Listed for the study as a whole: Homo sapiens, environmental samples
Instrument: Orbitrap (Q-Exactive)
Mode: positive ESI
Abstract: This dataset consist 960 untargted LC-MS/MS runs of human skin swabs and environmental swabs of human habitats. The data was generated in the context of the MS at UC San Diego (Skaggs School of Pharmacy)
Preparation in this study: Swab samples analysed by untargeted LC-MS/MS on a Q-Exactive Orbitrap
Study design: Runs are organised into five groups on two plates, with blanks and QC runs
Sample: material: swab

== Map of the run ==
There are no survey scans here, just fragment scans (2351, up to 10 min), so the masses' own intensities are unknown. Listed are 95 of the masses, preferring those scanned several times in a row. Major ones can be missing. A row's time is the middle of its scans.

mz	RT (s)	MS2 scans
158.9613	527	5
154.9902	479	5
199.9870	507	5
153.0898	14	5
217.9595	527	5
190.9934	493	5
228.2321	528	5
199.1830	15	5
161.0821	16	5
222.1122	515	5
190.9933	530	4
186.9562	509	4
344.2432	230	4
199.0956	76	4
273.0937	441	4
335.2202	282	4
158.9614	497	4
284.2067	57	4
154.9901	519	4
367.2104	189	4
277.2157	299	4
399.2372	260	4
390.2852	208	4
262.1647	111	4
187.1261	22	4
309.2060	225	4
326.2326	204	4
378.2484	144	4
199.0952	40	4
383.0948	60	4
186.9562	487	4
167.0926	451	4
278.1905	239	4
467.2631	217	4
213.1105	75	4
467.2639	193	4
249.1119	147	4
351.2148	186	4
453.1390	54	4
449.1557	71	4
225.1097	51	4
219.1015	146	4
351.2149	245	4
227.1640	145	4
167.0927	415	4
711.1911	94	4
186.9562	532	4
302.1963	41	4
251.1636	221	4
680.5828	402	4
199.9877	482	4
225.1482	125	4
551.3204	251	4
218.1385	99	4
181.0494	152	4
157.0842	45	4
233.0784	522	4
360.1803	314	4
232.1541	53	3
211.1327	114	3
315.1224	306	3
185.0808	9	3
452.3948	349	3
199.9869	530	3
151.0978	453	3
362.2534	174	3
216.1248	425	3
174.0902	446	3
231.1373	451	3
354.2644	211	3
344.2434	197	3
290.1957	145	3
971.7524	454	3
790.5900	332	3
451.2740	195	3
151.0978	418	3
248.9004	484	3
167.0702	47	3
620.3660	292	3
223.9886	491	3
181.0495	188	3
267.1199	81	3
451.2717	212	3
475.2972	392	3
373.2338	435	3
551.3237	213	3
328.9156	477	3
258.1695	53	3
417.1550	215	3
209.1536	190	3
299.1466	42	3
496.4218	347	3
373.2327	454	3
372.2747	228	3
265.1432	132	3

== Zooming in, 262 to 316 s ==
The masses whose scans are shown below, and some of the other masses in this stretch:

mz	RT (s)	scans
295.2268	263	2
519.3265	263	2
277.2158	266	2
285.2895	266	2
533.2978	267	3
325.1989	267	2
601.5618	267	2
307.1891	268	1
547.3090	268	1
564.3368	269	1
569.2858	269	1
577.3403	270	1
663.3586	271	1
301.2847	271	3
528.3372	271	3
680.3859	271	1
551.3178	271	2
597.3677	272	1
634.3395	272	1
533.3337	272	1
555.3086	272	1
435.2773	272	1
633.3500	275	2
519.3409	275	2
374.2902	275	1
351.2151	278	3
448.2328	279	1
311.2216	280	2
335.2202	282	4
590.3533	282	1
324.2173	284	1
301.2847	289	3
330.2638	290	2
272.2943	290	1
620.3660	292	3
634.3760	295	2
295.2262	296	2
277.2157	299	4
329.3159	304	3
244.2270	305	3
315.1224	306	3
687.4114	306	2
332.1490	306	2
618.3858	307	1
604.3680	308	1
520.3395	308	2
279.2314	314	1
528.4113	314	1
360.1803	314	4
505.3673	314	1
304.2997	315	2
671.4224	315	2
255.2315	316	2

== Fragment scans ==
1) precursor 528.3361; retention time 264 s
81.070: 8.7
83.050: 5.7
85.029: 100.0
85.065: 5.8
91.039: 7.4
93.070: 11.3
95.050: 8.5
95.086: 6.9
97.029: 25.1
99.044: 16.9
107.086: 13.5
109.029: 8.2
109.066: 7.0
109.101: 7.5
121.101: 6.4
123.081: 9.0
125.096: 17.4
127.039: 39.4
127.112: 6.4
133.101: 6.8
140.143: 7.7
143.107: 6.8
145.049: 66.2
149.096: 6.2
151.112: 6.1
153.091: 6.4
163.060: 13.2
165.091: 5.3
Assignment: Likely formula C24H46O11 ([M+NH4]+, ion C24H50NO11+).
Annotated peaks: 165.091 C10H13O2+; 163.060 C6H11O5+; 153.091 C9H13O2+; 151.112 C10H15O+; 149.096 C10H13O+; 145.049 C6H9O4+; 143.107 C8H15O2+; 133.101 C10H13+; 127.112 C8H15O+; 127.039 C6H7O3+; 109.101 C8H13+; 109.029 C6H5O2+; 107.086 C8H11+; 99.044 C5H7O2+; 97.029 C5H5O2+; 95.086 C7H11+; 95.050 C6H7O+; 93.070 C7H9+; 91.039 C3H7O3+; 85.065 C5H9O+; 85.029 C4H5O2+; 83.050 C5H7O+; 81.070 C6H9+
Structure candidates for C24H46O11 [M+NH4]+, most likely first: CCCCCCCCCCCCOC1OC(COC2OC(CO)C(O)C(O)C2O)C(O)C(O)C1O 6%; CCCCCCCCCCCCOC1OC(CO)C(OC2OC(CO)C(O)C(O)C2O)C(O)C1O 4%; something else 90%

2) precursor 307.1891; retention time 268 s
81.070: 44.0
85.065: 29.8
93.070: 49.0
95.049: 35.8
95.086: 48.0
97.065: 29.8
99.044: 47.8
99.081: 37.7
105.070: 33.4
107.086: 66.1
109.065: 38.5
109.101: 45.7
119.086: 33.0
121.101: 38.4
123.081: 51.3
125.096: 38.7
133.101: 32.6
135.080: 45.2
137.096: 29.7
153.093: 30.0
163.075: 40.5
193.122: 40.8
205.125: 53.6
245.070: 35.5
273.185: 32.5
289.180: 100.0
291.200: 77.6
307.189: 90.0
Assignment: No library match. No formula scored well. Losses from the precursor: H2O to 289.180. Small ions: 137.096 C9H13O+, 133.101 C10H13+, 119.086 C9H11+, 109.101 C8H13+, 109.065 C7H9O+, 107.086 C8H11+, 105.070 C8H9+, 99.081 C6H11O+, 99.044 C5H7O2+, 97.065 C6H9O+, 95.086 C7H11+, 95.049 C6H7O+, 93.070 C7H9+, 85.065 C5H9O+, 81.070 C6H9+.

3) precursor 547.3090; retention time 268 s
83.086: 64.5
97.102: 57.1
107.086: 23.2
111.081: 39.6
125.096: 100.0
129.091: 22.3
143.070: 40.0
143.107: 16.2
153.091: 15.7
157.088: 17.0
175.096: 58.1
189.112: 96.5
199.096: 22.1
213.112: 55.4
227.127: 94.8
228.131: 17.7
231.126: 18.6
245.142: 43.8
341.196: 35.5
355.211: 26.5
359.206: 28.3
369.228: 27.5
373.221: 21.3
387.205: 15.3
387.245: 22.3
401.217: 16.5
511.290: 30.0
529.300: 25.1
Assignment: Tentative composition C27H47O11+.
Annotated peaks: 529.300 C27H45O10+ (H2O lost); 511.290 C27H43O9+ (2 H2O lost); 401.217 C20H33O8+; 373.221 C19H33O7+; 369.228 C20H33O6+; 359.206 C18H31O7+; 355.211 C19H31O6+; 341.196 C18H29O6+; 227.127 C12H19O4+; 213.112 C11H17O4+; 199.096 C10H15O4+; 189.112 C9H17O4+; 175.096 C8H15O4+; 153.091 C9H13O2+; 143.107 C8H15O2+; 143.070 C7H11O3+; 129.091 C7H13O2+; 111.081 C7H11O+; 107.086 C8H11+; 97.102 C7H13+; 83.086 C6H11+

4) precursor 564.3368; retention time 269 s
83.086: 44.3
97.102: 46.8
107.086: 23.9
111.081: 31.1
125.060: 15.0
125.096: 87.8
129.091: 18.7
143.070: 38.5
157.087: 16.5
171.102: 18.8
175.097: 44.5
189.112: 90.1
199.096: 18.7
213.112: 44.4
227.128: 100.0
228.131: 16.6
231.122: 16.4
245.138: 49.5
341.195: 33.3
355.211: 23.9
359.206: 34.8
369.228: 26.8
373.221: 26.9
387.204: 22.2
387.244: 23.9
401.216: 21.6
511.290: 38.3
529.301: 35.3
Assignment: Tentative composition C27H50NO11+.
Annotated peaks: 529.301 C27H45O10+ (H2O + NH3 lost); 511.290 C27H43O9+ (2 H2O + NH3 lost); 401.216 C20H33O8+; 373.221 C19H33O7+; 369.228 C20H33O6+; 359.206 C18H31O7+; 355.211 C19H31O6+; 341.195 C18H29O6+; 245.138 C12H21O5+; 227.128 C12H19O4+; 213.112 C11H17O4+; 199.096 C10H15O4+; 189.112 C9H17O4+; 175.097 C8H15O4+; 171.102 C9H15O3+; 143.070 C7H11O3+; 129.091 C7H13O2+; 125.060 C7H9O2+; 111.081 C7H11O+; 107.086 C8H11+; 97.102 C7H13+; 83.086 C6H11+

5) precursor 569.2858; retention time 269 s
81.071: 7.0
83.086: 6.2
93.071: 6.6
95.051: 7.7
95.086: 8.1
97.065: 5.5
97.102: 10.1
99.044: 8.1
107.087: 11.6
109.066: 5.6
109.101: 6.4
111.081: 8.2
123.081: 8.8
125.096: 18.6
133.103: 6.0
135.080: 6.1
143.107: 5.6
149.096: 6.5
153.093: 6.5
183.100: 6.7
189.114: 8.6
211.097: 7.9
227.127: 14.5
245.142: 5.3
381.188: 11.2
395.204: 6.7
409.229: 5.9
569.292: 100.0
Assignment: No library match. No formula scored well. Small ions: 149.096 C10H13O+, 143.107 C8H15O2+, 111.081 C7H11O+, 109.101 C8H13+, 99.044 C5H7O2+, 97.102 C7H13+, 97.065 C6H9O+, 95.086 C7H11+, 83.086 C6H11+.

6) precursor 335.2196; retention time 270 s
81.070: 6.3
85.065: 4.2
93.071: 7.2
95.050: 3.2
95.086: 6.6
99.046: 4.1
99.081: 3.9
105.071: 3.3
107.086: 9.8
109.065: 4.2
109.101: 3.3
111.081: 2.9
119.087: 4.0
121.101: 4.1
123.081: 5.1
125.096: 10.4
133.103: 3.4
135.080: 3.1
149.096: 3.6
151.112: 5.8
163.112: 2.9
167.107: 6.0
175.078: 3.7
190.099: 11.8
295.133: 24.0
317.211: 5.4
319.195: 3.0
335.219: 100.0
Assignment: Likely formula C18H32O4 ([M+Na]+, ion C18H32NaO4+). This scan alone may not settle the call.
Annotated peaks: 335.219 precursor; 167.107 C10H15O2+; 163.112 C11H15O+; 151.112 C10H15O+; 149.096 C10H13O+; 111.081 C7H11O+; 109.101 C8H13+; 109.065 C7H9O+; 107.086 C8H11+; 99.081 C6H11O+; 95.086 C7H11+; 95.050 C6H7O+; 85.065 C5H9O+; 81.070 C6H9+

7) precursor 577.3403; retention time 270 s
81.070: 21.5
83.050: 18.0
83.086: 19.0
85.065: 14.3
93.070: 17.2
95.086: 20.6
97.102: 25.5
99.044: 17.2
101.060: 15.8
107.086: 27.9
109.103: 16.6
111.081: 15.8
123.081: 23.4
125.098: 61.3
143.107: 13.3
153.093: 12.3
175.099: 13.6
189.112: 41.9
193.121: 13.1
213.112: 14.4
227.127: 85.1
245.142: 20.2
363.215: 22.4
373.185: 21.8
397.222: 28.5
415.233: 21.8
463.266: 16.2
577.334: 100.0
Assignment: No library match. No formula scored well. Small ions: 143.107 C8H15O2+, 111.081 C7H11O+, 107.086 C8H11+, 101.060 C5H9O2+, 99.044 C5H7O2+, 97.102 C7H13+, 95.086 C7H11+, 93.070 C7H9+, 85.065 C5H9O+, 83.086 C6H11+, 83.050 C5H7O+, 81.070 C6H9+.

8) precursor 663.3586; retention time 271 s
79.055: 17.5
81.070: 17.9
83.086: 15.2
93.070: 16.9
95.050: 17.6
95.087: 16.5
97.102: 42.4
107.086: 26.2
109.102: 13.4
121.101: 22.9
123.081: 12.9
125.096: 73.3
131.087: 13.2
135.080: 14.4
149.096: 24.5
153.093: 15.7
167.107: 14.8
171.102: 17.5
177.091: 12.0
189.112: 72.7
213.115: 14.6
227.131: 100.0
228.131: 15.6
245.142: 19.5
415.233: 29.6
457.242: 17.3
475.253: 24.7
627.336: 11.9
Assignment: Likely formula C32H54O14 ([M+H]+, ion C32H55O14+).
Annotated peaks: 627.336 C32H51O12+ (2 H2O lost); 475.253 C23H39O10+; 415.233 C21H35O8+; 189.112 C9H17O4+; 177.091 C11H13O2+; 171.102 C9H15O3+; 167.107 C10H15O2+; 149.096 C10H13O+; 109.102 C8H13+; 107.086 C8H11+; 97.102 C7H13+; 95.050 C6H7O+; 93.070 C7H9+; 83.086 C6H11+; 81.070 C6H9+; 79.055 C6H7+

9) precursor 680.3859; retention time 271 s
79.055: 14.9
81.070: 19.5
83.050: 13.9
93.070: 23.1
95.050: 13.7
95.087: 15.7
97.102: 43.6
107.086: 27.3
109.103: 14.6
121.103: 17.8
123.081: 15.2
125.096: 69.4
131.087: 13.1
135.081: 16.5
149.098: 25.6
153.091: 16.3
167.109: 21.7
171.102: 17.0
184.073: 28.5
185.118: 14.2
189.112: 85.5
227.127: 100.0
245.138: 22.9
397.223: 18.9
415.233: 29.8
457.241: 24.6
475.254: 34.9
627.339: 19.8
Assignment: Elutes with scan 8, and together they fit one molecule, C32H54O14, as [M+H]+ there and [M+NH4]+ here. That would make the ion C32H58NO14+.
Annotated peaks: 627.339 C32H51O12+ (2 H2O + NH3 lost); 475.254 C23H39O10+; 415.233 C21H35O8+; 397.223 C21H33O7+; 245.138 C12H21O5+; 227.127 C12H19O4+; 189.112 C9H17O4+; 185.118 C10H17O3+; 171.102 C9H15O3+; 153.091 C9H13O2+; 107.086 C8H11+; 97.102 C7H13+; 95.050 C6H7O+; 93.070 C7H9+; 83.050 C5H7O+; 81.070 C6H9+; 79.055 C6H7+

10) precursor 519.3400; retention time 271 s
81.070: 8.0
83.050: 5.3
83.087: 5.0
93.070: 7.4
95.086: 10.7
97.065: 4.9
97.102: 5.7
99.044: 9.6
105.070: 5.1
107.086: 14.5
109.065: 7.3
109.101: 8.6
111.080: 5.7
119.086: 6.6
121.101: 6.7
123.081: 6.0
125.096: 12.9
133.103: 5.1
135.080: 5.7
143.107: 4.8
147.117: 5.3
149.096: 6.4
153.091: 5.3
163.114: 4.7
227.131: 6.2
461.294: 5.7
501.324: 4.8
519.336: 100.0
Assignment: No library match. No formula scored well. Small ions: 149.096 C10H13O+, 147.117 C11H15+, 143.107 C8H15O2+, 119.086 C9H11+, 111.080 C7H11O+, 109.101 C8H13+, 109.065 C7H9O+, 107.086 C8H11+, 105.070 C8H9+, 99.044 C5H7O2+, 97.102 C7H13+, 97.065 C6H9O+, 95.086 C7H11+, 93.070 C7H9+, 83.050 C5H7O+, 81.070 C6H9+.

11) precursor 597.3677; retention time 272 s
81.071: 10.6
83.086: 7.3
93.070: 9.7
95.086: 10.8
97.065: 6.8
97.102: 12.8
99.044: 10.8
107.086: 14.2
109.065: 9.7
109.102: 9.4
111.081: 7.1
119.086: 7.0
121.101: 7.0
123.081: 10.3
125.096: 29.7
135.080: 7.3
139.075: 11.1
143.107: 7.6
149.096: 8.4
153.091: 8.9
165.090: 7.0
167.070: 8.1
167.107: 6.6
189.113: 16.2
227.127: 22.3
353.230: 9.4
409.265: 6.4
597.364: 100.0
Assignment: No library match. No formula scored well. Small ions: 149.096 C10H13O+, 143.107 C8H15O2+, 119.086 C9H11+, 111.081 C7H11O+, 109.102 C8H13+, 109.065 C7H9O+, 107.086 C8H11+, 99.044 C5H7O2+, 97.102 C7H13+, 97.065 C6H9O+, 95.086 C7H11+, 93.070 C7H9+, 83.086 C6H11+, 81.071 C6H9+.

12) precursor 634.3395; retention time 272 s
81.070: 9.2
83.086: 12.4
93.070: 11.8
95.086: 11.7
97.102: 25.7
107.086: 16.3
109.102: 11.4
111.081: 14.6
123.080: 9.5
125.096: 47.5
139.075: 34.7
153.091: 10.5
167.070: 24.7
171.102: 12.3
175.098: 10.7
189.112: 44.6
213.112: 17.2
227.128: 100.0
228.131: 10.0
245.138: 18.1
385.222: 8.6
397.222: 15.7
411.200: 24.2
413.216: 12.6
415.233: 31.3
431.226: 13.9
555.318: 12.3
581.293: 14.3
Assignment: Tentative composition C30H52NO13+.
Annotated peaks: 555.318 C29H47O10+ (CH5NO3 lost); 415.233 C21H35O8+; 413.216 C21H33O8+; 397.222 C21H33O7+; 385.222 C20H33O7+; 245.138 C12H21O5+; 227.128 C12H19O4+; 213.112 C11H17O4+; 189.112 C9H17O4+; 171.102 C9H15O3+; 167.070 C9H11O3+; 153.091 C9H13O2+; 139.075 C8H11O2+; 111.081 C7H11O+; 109.102 C8H13+; 107.086 C8H11+; 97.102 C7H13+; 95.086 C7H11+; 93.070 C7H9+; 83.086 C6H11+; 81.070 C6H9+

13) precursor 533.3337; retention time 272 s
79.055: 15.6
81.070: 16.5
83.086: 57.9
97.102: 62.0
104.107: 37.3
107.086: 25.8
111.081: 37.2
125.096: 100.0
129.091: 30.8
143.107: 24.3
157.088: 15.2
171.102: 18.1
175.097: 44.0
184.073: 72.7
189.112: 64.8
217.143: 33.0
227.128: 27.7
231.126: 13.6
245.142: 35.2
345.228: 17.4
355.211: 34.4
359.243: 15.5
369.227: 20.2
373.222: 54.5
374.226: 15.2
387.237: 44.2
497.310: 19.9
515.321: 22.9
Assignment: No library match. Tentative formulas, best first: C28H45N4O6+ 0.10. Small ions: 171.102 C9H15O3+, 143.107 C8H15O2+, 129.091 C7H13O2+, 111.081 C7H11O+, 107.086 C8H11+, 104.107 C5H14NO+, 97.102 C7H13+, 83.086 C6H11+, 81.070 C6H9+, 79.055 C6H7+.

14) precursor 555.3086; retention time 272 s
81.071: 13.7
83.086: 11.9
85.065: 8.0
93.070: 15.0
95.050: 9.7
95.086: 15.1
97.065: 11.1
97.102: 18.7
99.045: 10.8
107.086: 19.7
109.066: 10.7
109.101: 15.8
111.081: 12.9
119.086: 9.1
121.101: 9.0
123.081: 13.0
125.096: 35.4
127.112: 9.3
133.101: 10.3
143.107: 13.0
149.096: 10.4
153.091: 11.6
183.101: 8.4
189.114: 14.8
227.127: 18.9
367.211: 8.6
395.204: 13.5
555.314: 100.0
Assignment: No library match. No formula scored well. Small ions: 149.096 C10H13O+, 143.107 C8H15O2+, 133.101 C10H13+, 127.112 C8H15O+, 119.086 C9H11+, 111.081 C7H11O+, 109.101 C8H13+, 107.086 C8H11+, 99.045 C5H7O2+, 97.102 C7H13+, 97.065 C6H9O+, 95.086 C7H11+, 95.050 C6H7O+, 93.070 C7H9+, 85.065 C5H9O+, 83.086 C6H11+, 81.071 C6H9+.

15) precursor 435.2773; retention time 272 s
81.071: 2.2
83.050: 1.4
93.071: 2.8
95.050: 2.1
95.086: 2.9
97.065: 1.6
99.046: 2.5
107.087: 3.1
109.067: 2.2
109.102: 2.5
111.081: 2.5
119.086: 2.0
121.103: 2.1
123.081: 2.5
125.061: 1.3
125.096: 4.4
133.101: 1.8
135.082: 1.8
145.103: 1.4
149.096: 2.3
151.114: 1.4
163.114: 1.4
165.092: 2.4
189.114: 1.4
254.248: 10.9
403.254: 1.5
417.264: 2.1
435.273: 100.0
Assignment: Tentative composition C21H40NO8+. The selected precursor is its M+1 isotope peak.

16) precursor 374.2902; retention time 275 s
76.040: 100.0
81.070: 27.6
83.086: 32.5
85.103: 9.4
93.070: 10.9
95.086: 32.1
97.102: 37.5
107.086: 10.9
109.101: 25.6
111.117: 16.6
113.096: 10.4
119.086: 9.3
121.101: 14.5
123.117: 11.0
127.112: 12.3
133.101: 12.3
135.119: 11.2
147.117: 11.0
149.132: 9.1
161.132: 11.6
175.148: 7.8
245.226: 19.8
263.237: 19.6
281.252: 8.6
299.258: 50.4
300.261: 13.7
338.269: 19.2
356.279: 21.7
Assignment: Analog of 3-hydroxyhexadecanoyl glycine (CCCCCCCCCCCCCC(O)CC(=O)NCC(=O)O); mass difference +44.0262, +C2H4O. That gives C20H39NO5 ([M+H]+). Treat the relationship as a lead only.
Annotated peaks: 356.279 C20H38NO4+ (H2O lost); 263.237 C18H31O+; 149.132 C11H17+; 127.112 C8H15O+; 123.117 C9H15+; 113.096 C7H13O+; 111.117 C8H15+; 109.101 C8H13+; 107.086 C8H11+; 97.102 C7H13+; 95.086 C7H11+; 93.070 C7H9+; 83.086 C6H11+; 81.070 C6H9+; 76.040 C2H6NO2+

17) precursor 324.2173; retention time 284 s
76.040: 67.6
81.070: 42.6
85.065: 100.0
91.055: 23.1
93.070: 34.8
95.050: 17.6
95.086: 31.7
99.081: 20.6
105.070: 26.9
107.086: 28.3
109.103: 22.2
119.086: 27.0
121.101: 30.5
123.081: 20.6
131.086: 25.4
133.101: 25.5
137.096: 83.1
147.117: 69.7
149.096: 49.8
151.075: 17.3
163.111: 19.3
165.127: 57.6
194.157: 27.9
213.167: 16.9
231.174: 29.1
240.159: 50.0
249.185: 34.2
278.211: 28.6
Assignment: Tentative composition C18H30NO4+. Another ion of the same compound would help confirm this.
Annotated peaks: 278.211 C17H28NO2+ (CH2O2 lost); 249.185 C16H25O2+ (C2H5NO2 lost); 240.159 C13H22NO3+ (C5H8O lost); 231.174 C16H23O+ (C2H7NO3 lost); 165.127 C11H17O+; 163.111 C11H15O+; 151.075 C9H11O2+; 149.096 C10H13O+; 147.117 C11H15+; 137.096 C9H13O+; 133.101 C10H13+; 131.086 C10H11+; 119.086 C9H11+; 107.086 C8H11+; 105.070 C8H9+; 99.081 C6H11O+; 95.086 C7H11+; 95.050 C6H7O+; 93.070 C7H9+; 91.055 C7H7+; 85.065 C5H9O+; 81.070 C6H9+

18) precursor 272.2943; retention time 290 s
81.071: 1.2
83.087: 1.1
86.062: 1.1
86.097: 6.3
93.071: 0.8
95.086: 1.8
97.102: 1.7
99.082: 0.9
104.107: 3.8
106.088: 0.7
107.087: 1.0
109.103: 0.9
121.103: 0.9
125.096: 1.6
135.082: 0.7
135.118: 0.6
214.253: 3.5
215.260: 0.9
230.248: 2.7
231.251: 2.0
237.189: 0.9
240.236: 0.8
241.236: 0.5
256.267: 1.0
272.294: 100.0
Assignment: Composition C17H38NO+; not identified further.
Annotated peaks: 272.294 precursor; 230.248 C14H32NO+ (C3H6 lost); 214.253 C14H32N+ (C3H6O lost); 104.107 C5H14NO+; 97.102 C7H13+; 95.086 C7H11+; 86.097 C5H12N+
Structure candidates for C17H38NO [M]+, most likely first: dodecyl-(2-hydroxypropyl)-dimethylazanium, CCCCCCCCCCCC[N+](C)(C)CC(C)O 13%; something else 87%

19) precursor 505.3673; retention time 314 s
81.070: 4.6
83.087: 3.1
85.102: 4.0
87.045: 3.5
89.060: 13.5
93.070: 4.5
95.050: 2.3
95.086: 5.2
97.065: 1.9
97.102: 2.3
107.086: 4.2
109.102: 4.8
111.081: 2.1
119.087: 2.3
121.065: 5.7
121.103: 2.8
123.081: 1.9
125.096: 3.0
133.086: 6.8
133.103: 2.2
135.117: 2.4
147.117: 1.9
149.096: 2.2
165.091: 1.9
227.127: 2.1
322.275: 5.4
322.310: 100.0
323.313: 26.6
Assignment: Likely formula C26H52N2O5S ([M+H]+, ion C26H53N2O5S+).
Annotated peaks: 322.310 C21H40NO+; 322.275 C20H36NO2+; 121.065 C8H9O+; 109.102 C8H13+; 107.086 C8H11+; 95.086 C7H11+; 93.070 C7H9+; 81.070 C6H9+
Structure candidates, most likely first: CCCCCCCCC=CCCCCCCCC(=O)NCCC[N+](C)(C)CC(O)CS(=O)(=O)[O-] as [M+H]+ 15%; CCCCCCCCC=CCCCCCCCC(=O)NCCC[N+](C)(C)CC(O)CS(=O)(=O)O as [M]+ 5%; CCCCCCCCC=CCCCCCCCC(=O)NCCC[N+](C)(C)CCCS(=O)(=O)OO as [M]+ 3%; something else 77%

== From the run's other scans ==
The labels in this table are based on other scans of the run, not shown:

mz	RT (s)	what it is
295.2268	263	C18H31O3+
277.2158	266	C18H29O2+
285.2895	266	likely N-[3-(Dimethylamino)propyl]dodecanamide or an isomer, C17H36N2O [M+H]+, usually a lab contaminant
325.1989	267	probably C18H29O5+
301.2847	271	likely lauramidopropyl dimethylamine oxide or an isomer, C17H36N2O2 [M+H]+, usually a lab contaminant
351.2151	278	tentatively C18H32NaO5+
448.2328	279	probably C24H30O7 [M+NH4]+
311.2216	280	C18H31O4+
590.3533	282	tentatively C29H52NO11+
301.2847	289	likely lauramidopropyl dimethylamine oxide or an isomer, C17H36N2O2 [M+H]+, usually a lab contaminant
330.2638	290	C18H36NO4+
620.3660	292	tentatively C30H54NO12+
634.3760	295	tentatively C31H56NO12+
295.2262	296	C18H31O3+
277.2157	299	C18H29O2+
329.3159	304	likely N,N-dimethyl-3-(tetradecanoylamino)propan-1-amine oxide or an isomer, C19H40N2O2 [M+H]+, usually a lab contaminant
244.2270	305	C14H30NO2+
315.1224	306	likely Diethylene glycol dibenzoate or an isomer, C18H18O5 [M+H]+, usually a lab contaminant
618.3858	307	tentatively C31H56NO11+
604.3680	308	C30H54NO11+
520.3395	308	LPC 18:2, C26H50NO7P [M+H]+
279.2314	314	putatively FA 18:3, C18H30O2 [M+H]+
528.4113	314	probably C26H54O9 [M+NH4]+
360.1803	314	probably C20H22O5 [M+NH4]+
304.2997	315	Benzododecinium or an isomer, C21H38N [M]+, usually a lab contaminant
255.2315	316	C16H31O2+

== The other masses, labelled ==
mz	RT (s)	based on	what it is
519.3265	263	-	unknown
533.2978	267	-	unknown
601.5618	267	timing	probably [2M+H]+ of the molecule that gives 301.2847 (likely lauramidopropyl dimethylamine oxide or an isomer), usually a lab contaminant
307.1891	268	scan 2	unknown
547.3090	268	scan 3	tentatively C27H47O11+
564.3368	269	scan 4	tentatively C27H50NO11+
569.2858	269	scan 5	unknown
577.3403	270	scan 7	unknown
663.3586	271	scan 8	probably C32H54O14 [M+H]+
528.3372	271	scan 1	probably C24H46O11 [M+NH4]+
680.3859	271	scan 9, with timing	probably [M+NH4]+ of the molecule that gives 663.3586 (C32H54O14)
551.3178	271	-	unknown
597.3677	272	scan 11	unknown
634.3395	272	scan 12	tentatively C30H52NO13+
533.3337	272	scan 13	unknown
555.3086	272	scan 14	unknown
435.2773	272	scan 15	perhaps an isotope peak of C21H40NO8+
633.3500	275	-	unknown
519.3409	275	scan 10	unknown
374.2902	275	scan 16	probably C20H39NO5 [M+H]+
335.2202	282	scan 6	probably C18H32O4 [M+Na]+
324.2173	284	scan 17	tentatively C18H30NO4+
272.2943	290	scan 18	C17H38NO+
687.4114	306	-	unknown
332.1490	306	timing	probably [M+NH4]+ of the molecule that gives 315.1224 (likely Diethylene glycol dibenzoate or an isomer), usually a lab contaminant
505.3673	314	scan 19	probably C26H52N2O5S [M+H]+
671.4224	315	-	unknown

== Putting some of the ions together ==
- At 271 s, 2 masses probably come from one molecule, C32H54O14: 663.3586 [M+H]+ and 680.3859 [M+NH4]+.
- At 271 s, 2 masses probably come from one molecule, likely lauramidopropyl dimethylamine oxide or an isomer (C17H36N2O2), usually a lab contaminant: 301.2847 [M+H]+ and 601.5618 [2M+H]+.
- At 306 s, 2 masses probably come from one molecule, likely Diethylene glycol dibenzoate or an isomer (C18H18O5), usually a lab contaminant: 315.1224 [M+H]+ and 332.1490 [M+NH4]+.